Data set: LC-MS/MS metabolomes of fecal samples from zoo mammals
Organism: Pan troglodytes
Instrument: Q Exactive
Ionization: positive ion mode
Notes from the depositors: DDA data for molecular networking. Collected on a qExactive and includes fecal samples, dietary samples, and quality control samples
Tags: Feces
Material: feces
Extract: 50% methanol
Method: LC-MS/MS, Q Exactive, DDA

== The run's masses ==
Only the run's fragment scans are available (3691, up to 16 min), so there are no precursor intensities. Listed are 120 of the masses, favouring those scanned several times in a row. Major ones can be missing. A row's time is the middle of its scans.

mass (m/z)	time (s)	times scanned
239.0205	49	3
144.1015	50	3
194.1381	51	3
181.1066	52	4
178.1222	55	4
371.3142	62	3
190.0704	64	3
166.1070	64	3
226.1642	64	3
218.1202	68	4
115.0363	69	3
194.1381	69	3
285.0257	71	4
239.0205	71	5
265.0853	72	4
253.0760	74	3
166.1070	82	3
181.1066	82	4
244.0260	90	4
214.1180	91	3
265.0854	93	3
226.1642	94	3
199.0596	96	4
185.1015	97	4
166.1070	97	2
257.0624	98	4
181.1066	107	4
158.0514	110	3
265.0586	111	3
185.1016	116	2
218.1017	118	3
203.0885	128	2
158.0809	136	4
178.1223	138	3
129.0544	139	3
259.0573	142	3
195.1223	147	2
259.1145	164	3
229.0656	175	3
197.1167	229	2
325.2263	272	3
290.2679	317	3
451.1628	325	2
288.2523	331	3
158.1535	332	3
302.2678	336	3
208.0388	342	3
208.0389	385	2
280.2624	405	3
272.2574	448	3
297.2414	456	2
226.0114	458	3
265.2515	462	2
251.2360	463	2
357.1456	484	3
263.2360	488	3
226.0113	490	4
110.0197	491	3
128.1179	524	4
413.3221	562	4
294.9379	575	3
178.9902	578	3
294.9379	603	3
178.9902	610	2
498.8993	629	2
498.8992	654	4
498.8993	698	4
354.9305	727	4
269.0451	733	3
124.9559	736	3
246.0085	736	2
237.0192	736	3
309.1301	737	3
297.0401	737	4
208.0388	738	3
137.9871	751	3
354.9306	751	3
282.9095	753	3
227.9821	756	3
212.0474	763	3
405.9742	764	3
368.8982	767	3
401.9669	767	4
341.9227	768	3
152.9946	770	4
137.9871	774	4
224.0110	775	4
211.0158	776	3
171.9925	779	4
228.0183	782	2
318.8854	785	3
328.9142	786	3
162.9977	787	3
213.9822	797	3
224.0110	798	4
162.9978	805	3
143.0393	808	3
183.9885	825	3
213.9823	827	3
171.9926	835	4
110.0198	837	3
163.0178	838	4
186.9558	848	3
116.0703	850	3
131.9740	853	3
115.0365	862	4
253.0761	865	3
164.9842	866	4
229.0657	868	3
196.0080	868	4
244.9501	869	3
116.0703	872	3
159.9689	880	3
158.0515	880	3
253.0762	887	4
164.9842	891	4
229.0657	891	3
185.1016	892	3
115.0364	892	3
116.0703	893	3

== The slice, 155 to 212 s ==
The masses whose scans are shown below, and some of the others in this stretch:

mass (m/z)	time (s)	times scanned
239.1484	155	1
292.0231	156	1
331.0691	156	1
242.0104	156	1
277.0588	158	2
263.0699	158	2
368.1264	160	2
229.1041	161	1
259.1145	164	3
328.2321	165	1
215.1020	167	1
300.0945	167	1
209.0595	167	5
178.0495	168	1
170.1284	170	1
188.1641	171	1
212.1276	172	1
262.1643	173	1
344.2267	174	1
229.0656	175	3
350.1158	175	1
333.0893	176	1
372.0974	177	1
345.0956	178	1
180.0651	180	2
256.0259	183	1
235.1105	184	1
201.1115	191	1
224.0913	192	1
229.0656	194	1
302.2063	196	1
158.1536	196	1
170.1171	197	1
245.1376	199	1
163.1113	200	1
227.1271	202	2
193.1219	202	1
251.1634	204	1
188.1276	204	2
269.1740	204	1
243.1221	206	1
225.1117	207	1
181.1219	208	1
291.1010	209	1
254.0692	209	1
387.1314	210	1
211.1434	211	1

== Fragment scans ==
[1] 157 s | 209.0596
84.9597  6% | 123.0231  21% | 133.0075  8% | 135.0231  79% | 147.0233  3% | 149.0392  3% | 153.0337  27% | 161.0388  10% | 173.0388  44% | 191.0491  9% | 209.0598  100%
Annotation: Best ion formula, uncertain: C14H9O2+. This scan alone may not settle the call.

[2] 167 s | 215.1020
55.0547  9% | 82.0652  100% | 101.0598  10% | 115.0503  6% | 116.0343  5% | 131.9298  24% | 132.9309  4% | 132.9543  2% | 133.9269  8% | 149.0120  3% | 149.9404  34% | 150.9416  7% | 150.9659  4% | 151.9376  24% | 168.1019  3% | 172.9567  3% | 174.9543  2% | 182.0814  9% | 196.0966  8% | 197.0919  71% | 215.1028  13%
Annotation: Ion formula C9H15N2O4+; adduct and structure open.
Peaks:
- 55.0547 = C4H7+
- 82.0652 = C5H8N+
- 101.0598 = C5H9O2+
- 115.0503 = C4H7N2O2+
- 116.0343 = C4H6NO3+ (C5H9NO lost)
- 197.0919 = C9H13N2O3+ (H2O lost)
- 215.1028 = precursor

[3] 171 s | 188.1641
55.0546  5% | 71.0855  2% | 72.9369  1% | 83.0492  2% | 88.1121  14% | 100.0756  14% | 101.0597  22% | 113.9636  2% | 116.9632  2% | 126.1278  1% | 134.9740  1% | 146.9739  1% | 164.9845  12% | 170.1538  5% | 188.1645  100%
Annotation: C10H22NO2+; most likely C10H21NO2 as [M+H]+. No structure assigned.
Chance of each structure for C10H21NO2 [M+H]+:
- 5-(pentylamino)pentanoic acid, CCCCCNCCCCC(=O)O (8%)
- 5-(3-methylbutylamino)pentanoic acid, CC(C)CCNCCCCC(=O)O (5%)
- none of these (87%)
Peaks:
- 55.0546 = C4H7+
- 71.0855 = C5H11+
- 83.0492 = C5H7O+
- 88.1121 = C5H14N+
- 100.0756 = C5H10NO+ (C5H12O lost)
- 101.0597 = C5H9O2+ (C5H13N lost)
- 126.1278 = C8H16N+ (C2H6O2 lost)
- 170.1538 = C10H20NO+ (H2O lost)
- 188.1645 = precursor

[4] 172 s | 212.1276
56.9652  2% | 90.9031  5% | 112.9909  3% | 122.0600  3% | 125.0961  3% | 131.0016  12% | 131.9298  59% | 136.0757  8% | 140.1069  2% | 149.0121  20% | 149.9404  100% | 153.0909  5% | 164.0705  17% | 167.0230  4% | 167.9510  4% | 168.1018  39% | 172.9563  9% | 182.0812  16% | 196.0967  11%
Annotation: Best ion formula, uncertain: C11H18NO3+. Another ion of the same compound would help confirm this. Some main peaks are unassigned, so the spectrum may be mixed.

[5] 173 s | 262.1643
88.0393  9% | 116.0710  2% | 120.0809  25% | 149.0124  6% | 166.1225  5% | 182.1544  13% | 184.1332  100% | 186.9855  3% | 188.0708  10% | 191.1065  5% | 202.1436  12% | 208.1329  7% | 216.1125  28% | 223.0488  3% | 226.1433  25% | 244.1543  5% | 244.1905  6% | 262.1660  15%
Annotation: C12H24NO5+; most likely C12H23NO5 as [M+H]+. No structure assigned.
Peaks:
- 88.0393 = C3H6NO2+
- 120.0809 = C8H10N+
- 166.1225 = C10H16NO+
- 182.1544 = C11H20NO+ (CH4O4 lost)
- 184.1332 = C10H18NO2+ (C2H6O3 lost)
- 191.1065 = C12H15O2+
- 202.1436 = C10H20NO3+ (C2H4O2 lost)
- 208.1329 = C12H18NO2+ (3 H2O lost)
- 226.1433 = C12H20NO3+ (2 H2O lost)
- 244.1543 = C12H22NO4+ (H2O lost)
- 262.1660 = precursor

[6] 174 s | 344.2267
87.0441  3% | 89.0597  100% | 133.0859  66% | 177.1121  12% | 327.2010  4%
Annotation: C14H30O8, seen as [M+NH4]+; assigned to heptaethylene glycol, OCCOCCOCCOCCOCCOCCOCCO. Likely class: Organooxygen compounds.
Chance of each structure for C14H30O8 [M+NH4]+:
- heptaethylene glycol, OCCOCCOCCOCCOCCOCCOCCO (96%)
- none of these (4%)
Peaks:
- 89.0597 = C4H9O2+ (*CCOCCO)
- 133.0859 = C6H13O3+ (*CCOCCOCCO)
- 177.1121 = C8H17O4+ (*CCOCCOCCOCCO)

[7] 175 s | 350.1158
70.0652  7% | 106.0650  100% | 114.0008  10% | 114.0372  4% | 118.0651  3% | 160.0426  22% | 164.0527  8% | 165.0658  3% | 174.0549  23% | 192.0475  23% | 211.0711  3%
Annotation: C16H19N3O4S, seen as [M+H]+. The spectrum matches Ampicillin, CC1(C)SC2C(NC(=O)C(N)c3ccccc3)C(=O)N2C1C(=O)O (MSI level 2). Compound class: Organoheterocyclic compounds > Lactams.
Peaks:
- 70.0652 = C4H8N+
- 106.0650 = C7H8N+ (*C(N)c1ccccc1)
- 114.0008 = C4H4NOS+
- 114.0372 = C5H8NS+
- 118.0651 = C8H8N+
- 160.0426 = C6H10NO2S+
- 164.0527 = C9H10NS+
- 165.0658 = C8H9N2O2+
- 174.0549 = C10H8NO2+
- 192.0475 = C10H10NOS+
- 211.0711 = C9H11N2O4+

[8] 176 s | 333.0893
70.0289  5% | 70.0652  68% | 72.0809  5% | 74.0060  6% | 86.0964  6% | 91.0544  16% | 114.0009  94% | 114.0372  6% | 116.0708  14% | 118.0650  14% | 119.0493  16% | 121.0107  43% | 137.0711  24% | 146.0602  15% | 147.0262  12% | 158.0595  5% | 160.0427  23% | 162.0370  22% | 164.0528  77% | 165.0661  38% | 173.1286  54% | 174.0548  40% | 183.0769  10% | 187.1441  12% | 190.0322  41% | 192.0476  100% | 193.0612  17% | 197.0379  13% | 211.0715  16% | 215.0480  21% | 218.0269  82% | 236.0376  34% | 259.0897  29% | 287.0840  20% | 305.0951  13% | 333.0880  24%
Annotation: C16H17N2O4S+; most likely C16H16N2O4S as [M+H]+. No structure assigned.
Chance of each structure for C16H18N2O5S [M+H-H2O]+:
- CC1(C)SC2C(NC(=O)C(O)c3ccccc3)C(=O)N2C1C(=O)O (11%)
- none of these (89%)
Peaks:
- 70.0289 = C3H4NO+
- 70.0652 = C4H8N+
- 72.0809 = C4H10N+
- 74.0060 = C2H4NS+
- 91.0544 = C7H7+
- 114.0009 = C4H4NOS+
- 114.0372 = C5H8NS+
- 116.0708 = C5H10NO2+
- 118.0650 = C8H8N+
- 119.0493 = C8H7O+
- 121.0107 = C7H5S+
- 137.0711 = C7H9N2O+
- 146.0602 = C9H8NO+
- 147.0262 = C9H7S+
- 158.0595 = C10H8NO+
- 160.0427 = C6H10NO2S+
- 162.0370 = C9H8NS+
- 164.0528 = C9H10NS+
- 165.0661 = C8H9N2O2+
- 174.0548 = C10H8NO2+
- 183.0769 = C8H11N2O3+
- 190.0322 = C10H8NOS+
- 192.0476 = C10H10NOS+
- 193.0612 = C9H9N2O3+
- 197.0379 = C8H9N2O2S+
- 211.0715 = C9H11N2O4+
- 215.0480 = C8H11N2O3S+
- 218.0269 = C11H8NO2S+
- 236.0376 = C11H10NO3S+ (C5H7NO lost)
- 259.0897 = C14H15N2OS+ (C2H2O3 lost)
- 287.0840 = C15H15N2O2S+ (CH2O2 lost)
- 305.0951 = C15H17N2O3S+ (CO lost)
- 333.0880 = precursor

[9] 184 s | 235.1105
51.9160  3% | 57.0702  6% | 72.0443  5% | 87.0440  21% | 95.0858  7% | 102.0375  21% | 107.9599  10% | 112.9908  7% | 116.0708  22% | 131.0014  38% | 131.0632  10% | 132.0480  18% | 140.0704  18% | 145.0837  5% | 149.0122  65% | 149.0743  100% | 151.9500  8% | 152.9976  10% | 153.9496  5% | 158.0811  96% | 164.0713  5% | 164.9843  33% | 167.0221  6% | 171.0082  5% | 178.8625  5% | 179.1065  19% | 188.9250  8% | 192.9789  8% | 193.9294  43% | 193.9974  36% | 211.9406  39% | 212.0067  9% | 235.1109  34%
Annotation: C9H19N2O3S+; most likely C9H18N2O3S as [M+H]+. No structure assigned. This scan alone may not settle the call.
Chance of each structure for C9H18N2O3S [M+H]+:
- CC(O)CC(=O)NCCC(=O)NCCS (in silico) (11%)
- none of these (89%)
Peaks:
- 57.0702 = C4H9+
- 72.0443 = C3H6NO+
- 87.0440 = C4H7O2+
- 95.0858 = C7H11+
- 102.0375 = C4H8NS+
- 116.0708 = C5H10NO2+
- 131.0632 = C5H11N2S+
- 132.0480 = C5H10NOS+
- 140.0704 = C7H10NO2+
- 149.0743 = C5H13N2OS+ (C4H6O2 lost)
- 158.0811 = C7H12NO3+ (C2H7NS lost)
- 235.1109 = precursor

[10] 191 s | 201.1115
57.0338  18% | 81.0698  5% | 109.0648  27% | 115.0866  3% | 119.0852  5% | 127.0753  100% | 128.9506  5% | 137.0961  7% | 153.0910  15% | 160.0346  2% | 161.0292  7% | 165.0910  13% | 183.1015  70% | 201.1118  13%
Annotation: Ion formula C10H17O4+; adduct and structure open.
Peaks:
- 57.0338 = C3H5O+
- 81.0698 = C6H9+
- 109.0648 = C7H9O+ (C3H8O3 lost)
- 119.0852 = C9H11+
- 127.0753 = C7H11O2+ (C3H6O2 lost)
- 137.0961 = C9H13O+ (CH2O2 + H2O lost)
- 153.0910 = C9H13O2+ (CH4O2 lost)
- 165.0910 = C10H13O2+ (2 H2O lost)
- 183.1015 = C10H15O3+ (H2O lost)
- 201.1118 = precursor

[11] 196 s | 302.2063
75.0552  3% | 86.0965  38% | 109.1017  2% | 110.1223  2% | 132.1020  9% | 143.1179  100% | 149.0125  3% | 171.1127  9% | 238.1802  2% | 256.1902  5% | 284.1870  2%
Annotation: C14H28N3O4+; most likely C14H27N3O4 as [M+H]+. No structure assigned.
Chance of each structure for C14H27N3O4 [M+H]+:
- Gly-Ile-Ile, CCC(C)C(NC(=O)C(NC(=O)CN)C(C)CC)C(=O)O (17%)
- Gly-Leu-Ile, CCC(C)C(NC(=O)C(CC(C)C)NC(=O)CN)C(=O)O (5%)
- Gly-Ile-Leu, CCC(C)C(NC(=O)CN)C(=O)NC(CC(C)C)C(=O)O (4%)
- none of these (74%)
Peaks:
- 86.0965 = C5H12N+
- 132.1020 = C6H14NO2+
- 143.1179 = C7H15N2O+
- 171.1127 = C8H15N2O2+

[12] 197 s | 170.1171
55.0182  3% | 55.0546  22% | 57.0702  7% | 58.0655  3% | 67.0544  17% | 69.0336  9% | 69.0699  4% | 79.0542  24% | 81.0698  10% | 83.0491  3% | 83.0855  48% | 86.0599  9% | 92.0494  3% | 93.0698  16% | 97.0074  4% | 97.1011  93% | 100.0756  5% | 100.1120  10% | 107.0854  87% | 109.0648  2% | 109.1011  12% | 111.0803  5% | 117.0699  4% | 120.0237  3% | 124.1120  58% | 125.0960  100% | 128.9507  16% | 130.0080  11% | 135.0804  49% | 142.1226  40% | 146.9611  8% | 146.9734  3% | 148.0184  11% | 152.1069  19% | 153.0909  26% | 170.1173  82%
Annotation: Ion formula C9H16NO2+; adduct and structure open.
Peaks:
- 55.0546 = C4H7+
- 57.0702 = C4H9+
- 67.0544 = C5H7+
- 69.0336 = C4H5O+
- 69.0699 = C5H9+
- 79.0542 = C6H7+ (C3H9NO2 lost)
- 81.0698 = C6H9+ (C3H7NO2 lost)
- 83.0855 = C6H11+ (C3H5NO2 lost)
- 86.0599 = C4H8NO+ (C5H8O lost)
- 93.0698 = C7H9+ (C2H7NO2 lost)
- 97.1011 = C7H13+ (C2H3NO2 lost)
- 100.0756 = C5H10NO+ (C4H6O lost)
- 100.1120 = C6H14N+ (C3H2O2 lost)
- 107.0854 = C8H11+ (CH5NO2 lost)
- 109.1011 = C8H13+ (CH3NO2 lost)
- 111.0803 = C7H11O+ (C2H5NO lost)
- 124.1120 = C8H14N+ (CH2O2 lost)
- 125.0960 = C8H13O+ (CH3NO lost)
- 135.0804 = C9H11O+ (H2O + NH3 lost)
- 142.1226 = C8H16NO+ (CO lost)
- 152.1069 = C9H14NO+ (H2O lost)
- 153.0909 = C9H13O2+ (NH3 lost)
- 170.1173 = precursor

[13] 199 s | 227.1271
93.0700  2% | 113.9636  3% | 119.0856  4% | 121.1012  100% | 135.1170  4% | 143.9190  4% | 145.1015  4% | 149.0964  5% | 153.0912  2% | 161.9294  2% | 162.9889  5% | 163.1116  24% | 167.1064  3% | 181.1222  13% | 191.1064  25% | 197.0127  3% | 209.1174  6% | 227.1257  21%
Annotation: Ion formula C12H19O4+; adduct and structure open.
Chance of each structure for C12H18O4 [M+H]+:
- 12-hydroxyjasmonic acid, O=C(O)CC1CCC(=O)C1CC=CCCO (14%)
- 5-[4-(5-oxooxolan-2-yl)butyl]oxolan-2-one, O=C1CCC(CCCCC2CCC(=O)O2)O1 (14%)
- none of these (72%)
Peaks:
- 121.1012 = C9H13+
- 145.1015 = C11H13+
- 149.0964 = C10H13O+ (C2H6O3 lost)
- 163.1116 = C11H15O+ (CH2O2 + H2O lost)
- 181.1222 = C11H17O2+ (CH2O2 lost)
- 191.1064 = C12H15O2+ (2 H2O lost)
- 209.1174 = C12H17O3+ (H2O lost)
- 227.1257 = precursor

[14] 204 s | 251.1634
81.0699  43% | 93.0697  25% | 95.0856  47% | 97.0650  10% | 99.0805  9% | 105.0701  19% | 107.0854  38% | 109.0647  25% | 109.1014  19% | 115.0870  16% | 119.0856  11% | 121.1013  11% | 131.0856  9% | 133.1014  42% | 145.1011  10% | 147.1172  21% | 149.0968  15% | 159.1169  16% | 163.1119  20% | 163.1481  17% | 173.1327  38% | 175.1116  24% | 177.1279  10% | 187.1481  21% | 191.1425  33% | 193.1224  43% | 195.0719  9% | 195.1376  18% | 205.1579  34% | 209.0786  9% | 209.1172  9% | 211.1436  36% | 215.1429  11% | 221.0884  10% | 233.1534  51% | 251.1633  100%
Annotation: Ion formula C15H23O3+; adduct and structure open.
Peaks:
- 81.0699 = C6H9+
- 93.0697 = C7H9+
- 95.0856 = C7H11+
- 97.0650 = C6H9O+
- 99.0805 = C6H11O+
- 105.0701 = C8H9+
- 107.0854 = C8H11+
- 109.0647 = C7H9O+
- 109.1014 = C8H13+
- 119.0856 = C9H11+
- 121.1013 = C9H13+
- 131.0856 = C10H11+
- 133.1014 = C10H13+
- 145.1011 = C11H13+
- 147.1172 = C11H15+
- 149.0968 = C10H13O+
- 159.1169 = C12H15+ (C3H8O3 lost)
- 163.1119 = C11H15O+ (C4H8O2 lost)
- 163.1481 = C12H19+ (C3H4O3 lost)
- 173.1327 = C13H17+ (C2H6O3 lost)
- 175.1116 = C12H15O+ (C3H8O2 lost)
- 177.1279 = C12H17O+ (C3H6O2 lost)
- 187.1481 = C14H19+ (CH2O2 + H2O lost)
- 191.1425 = C13H19O+ (C2H4O2 lost)
- 193.1224 = C12H17O2+ (C3H6O lost)
- 195.1376 = C12H19O2+ (C3H4O lost)
- 205.1579 = C14H21O+ (CH2O2 lost)
- 209.1172 = C12H17O3+ (C3H6 lost)
- 215.1429 = C15H19O+ (2 H2O lost)
- 233.1534 = C15H21O2+ (H2O lost)
- 251.1633 = precursor

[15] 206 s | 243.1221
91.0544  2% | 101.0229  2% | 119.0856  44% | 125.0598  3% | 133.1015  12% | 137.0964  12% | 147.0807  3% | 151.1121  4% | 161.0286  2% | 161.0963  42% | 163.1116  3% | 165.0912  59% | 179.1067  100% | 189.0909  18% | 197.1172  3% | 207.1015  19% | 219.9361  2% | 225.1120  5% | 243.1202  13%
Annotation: C12H19O5+; most likely C12H18O5 as [M+H]+. No structure assigned.
Peaks:
- 119.0856 = C9H11+
- 133.1015 = C10H13+
- 137.0964 = C9H13O+
- 161.0963 = C11H13O+
- 165.0912 = C10H13O2+ (C2H6O3 lost)
- 179.1067 = C11H15O2+ (CH2O2 + H2O lost)
- 189.0909 = C12H13O2+ (3 H2O lost)
- 207.1015 = C12H15O3+ (2 H2O lost)
- 225.1120 = C12H17O4+ (H2O lost)
- 243.1202 = precursor

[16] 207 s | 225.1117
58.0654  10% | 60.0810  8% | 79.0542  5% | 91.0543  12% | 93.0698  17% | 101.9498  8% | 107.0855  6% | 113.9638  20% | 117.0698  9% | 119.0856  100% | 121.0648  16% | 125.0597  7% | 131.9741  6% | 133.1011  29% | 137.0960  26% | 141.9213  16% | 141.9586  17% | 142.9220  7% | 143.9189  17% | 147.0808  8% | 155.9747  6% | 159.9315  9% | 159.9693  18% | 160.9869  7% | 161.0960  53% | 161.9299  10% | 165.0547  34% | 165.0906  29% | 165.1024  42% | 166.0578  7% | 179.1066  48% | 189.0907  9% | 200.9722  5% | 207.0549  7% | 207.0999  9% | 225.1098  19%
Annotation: Appears at about the same time as scan 15, and the two masses fit one molecule, C12H18O5, as [M+H]+ there and [M+H-H2O]+ here. The ion is then C12H17O4+.
Peaks:
- 79.0542 = C6H7+
- 91.0543 = C7H7+
- 93.0698 = C7H9+
- 107.0855 = C8H11+
- 117.0698 = C9H9+
- 119.0856 = C9H11+
- 121.0648 = C8H9O+
- 125.0597 = C7H9O2+
- 133.1011 = C10H13+ (C2H4O4 lost)
- 137.0960 = C9H13O+ (C3H4O3 lost)
- 147.0808 = C10H11O+ (C2H6O3 lost)
- 161.0960 = C11H13O+ (CH2O2 + H2O lost)
- 165.0547 = C9H9O3+ (C3H8O lost)
- 165.0906 = C10H13O2+ (C2H4O2 lost)
- 179.1066 = C11H15O2+ (CH2O2 lost)
- 189.0907 = C12H13O2+ (2 H2O lost)
- 225.1098 = precursor

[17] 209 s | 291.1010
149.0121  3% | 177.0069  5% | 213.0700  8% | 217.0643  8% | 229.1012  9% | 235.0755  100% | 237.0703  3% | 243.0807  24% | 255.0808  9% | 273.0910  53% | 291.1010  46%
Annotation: Level 4: C19H15O3+.
Peaks:
- 213.0700 = C17H9+ (C2H6O3 lost)
- 217.0643 = C16H9O+ (C3H6O2 lost)
- 229.1012 = C18H13+ (CH2O3 lost)
- 235.0755 = C16H11O2+ (C3H4O lost)
- 243.0807 = C18H11O+ (CH4O2 lost)
- 255.0808 = C19H11O+ (2 H2O lost)
- 273.0910 = C19H13O2+ (H2O lost)
- 291.1010 = precursor

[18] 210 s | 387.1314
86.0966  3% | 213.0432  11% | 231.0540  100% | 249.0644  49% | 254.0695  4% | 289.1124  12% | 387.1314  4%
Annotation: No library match. Candidate ion formulas, none certain: C15H23N4O6S+ 0.11.

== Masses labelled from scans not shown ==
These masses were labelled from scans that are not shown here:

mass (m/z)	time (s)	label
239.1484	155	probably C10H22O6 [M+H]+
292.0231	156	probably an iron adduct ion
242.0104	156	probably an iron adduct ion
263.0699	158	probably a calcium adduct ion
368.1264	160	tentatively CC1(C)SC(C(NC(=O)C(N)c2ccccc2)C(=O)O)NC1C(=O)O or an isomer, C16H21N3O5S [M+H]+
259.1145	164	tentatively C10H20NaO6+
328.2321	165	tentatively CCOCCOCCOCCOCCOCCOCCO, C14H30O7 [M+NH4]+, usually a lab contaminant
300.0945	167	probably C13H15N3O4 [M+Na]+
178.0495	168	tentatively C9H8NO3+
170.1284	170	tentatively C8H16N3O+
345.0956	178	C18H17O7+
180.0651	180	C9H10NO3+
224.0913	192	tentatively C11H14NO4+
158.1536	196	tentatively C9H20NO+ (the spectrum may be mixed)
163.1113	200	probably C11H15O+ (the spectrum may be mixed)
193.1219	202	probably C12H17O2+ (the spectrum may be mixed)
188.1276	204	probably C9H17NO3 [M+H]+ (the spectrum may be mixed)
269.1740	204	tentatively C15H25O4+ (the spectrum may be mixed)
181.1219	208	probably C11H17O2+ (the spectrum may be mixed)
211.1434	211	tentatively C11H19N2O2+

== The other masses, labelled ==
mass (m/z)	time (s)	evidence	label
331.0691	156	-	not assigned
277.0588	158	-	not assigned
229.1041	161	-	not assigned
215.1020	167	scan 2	C9H15N2O4+
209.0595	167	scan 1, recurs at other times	tentatively C14H9O2+ (perhaps background, or a peak's tail)
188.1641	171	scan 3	probably C10H21NO2 [M+H]+
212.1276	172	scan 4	tentatively C11H18NO3+ (the spectrum may be mixed)
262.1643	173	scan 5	probably C12H23NO5 [M+H]+
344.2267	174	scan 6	heptaethylene glycol, C14H30O8 [M+NH4]+, usually a lab contaminant
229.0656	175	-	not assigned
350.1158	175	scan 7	putatively Ampicillin, C16H19N3O4S [M+H]+
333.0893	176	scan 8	probably C16H16N2O4S [M+H]+
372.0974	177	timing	probably [M+Na]+ of the molecule that gives 350.1158 (putatively Ampicillin)
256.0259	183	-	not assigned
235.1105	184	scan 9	probably C9H18N2O3S [M+H]+
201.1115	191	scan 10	C10H17O4+
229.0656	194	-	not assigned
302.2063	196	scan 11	probably C14H27N3O4 [M+H]+
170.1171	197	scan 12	C9H16NO2+
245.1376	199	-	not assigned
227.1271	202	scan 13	C12H19O4+
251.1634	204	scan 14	C15H23O3+
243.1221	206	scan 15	probably C12H18O5 [M+H]+
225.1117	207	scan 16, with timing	probably [M+H-H2O]+ of the molecule that gives 243.1221 (C12H18O5)
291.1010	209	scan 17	C19H15O3+
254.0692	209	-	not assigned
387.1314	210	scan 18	not assigned

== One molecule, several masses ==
- At 175 s, 2 masses probably come from one molecule, putatively Ampicillin (C16H19N3O4S): 350.1158 [M+H]+ and 372.0974 [M+Na]+.
- At 206 s, 2 masses probably come from one molecule, C12H18O5: 243.1221 [M+H]+ and 225.1117 [M+H-H2O]+.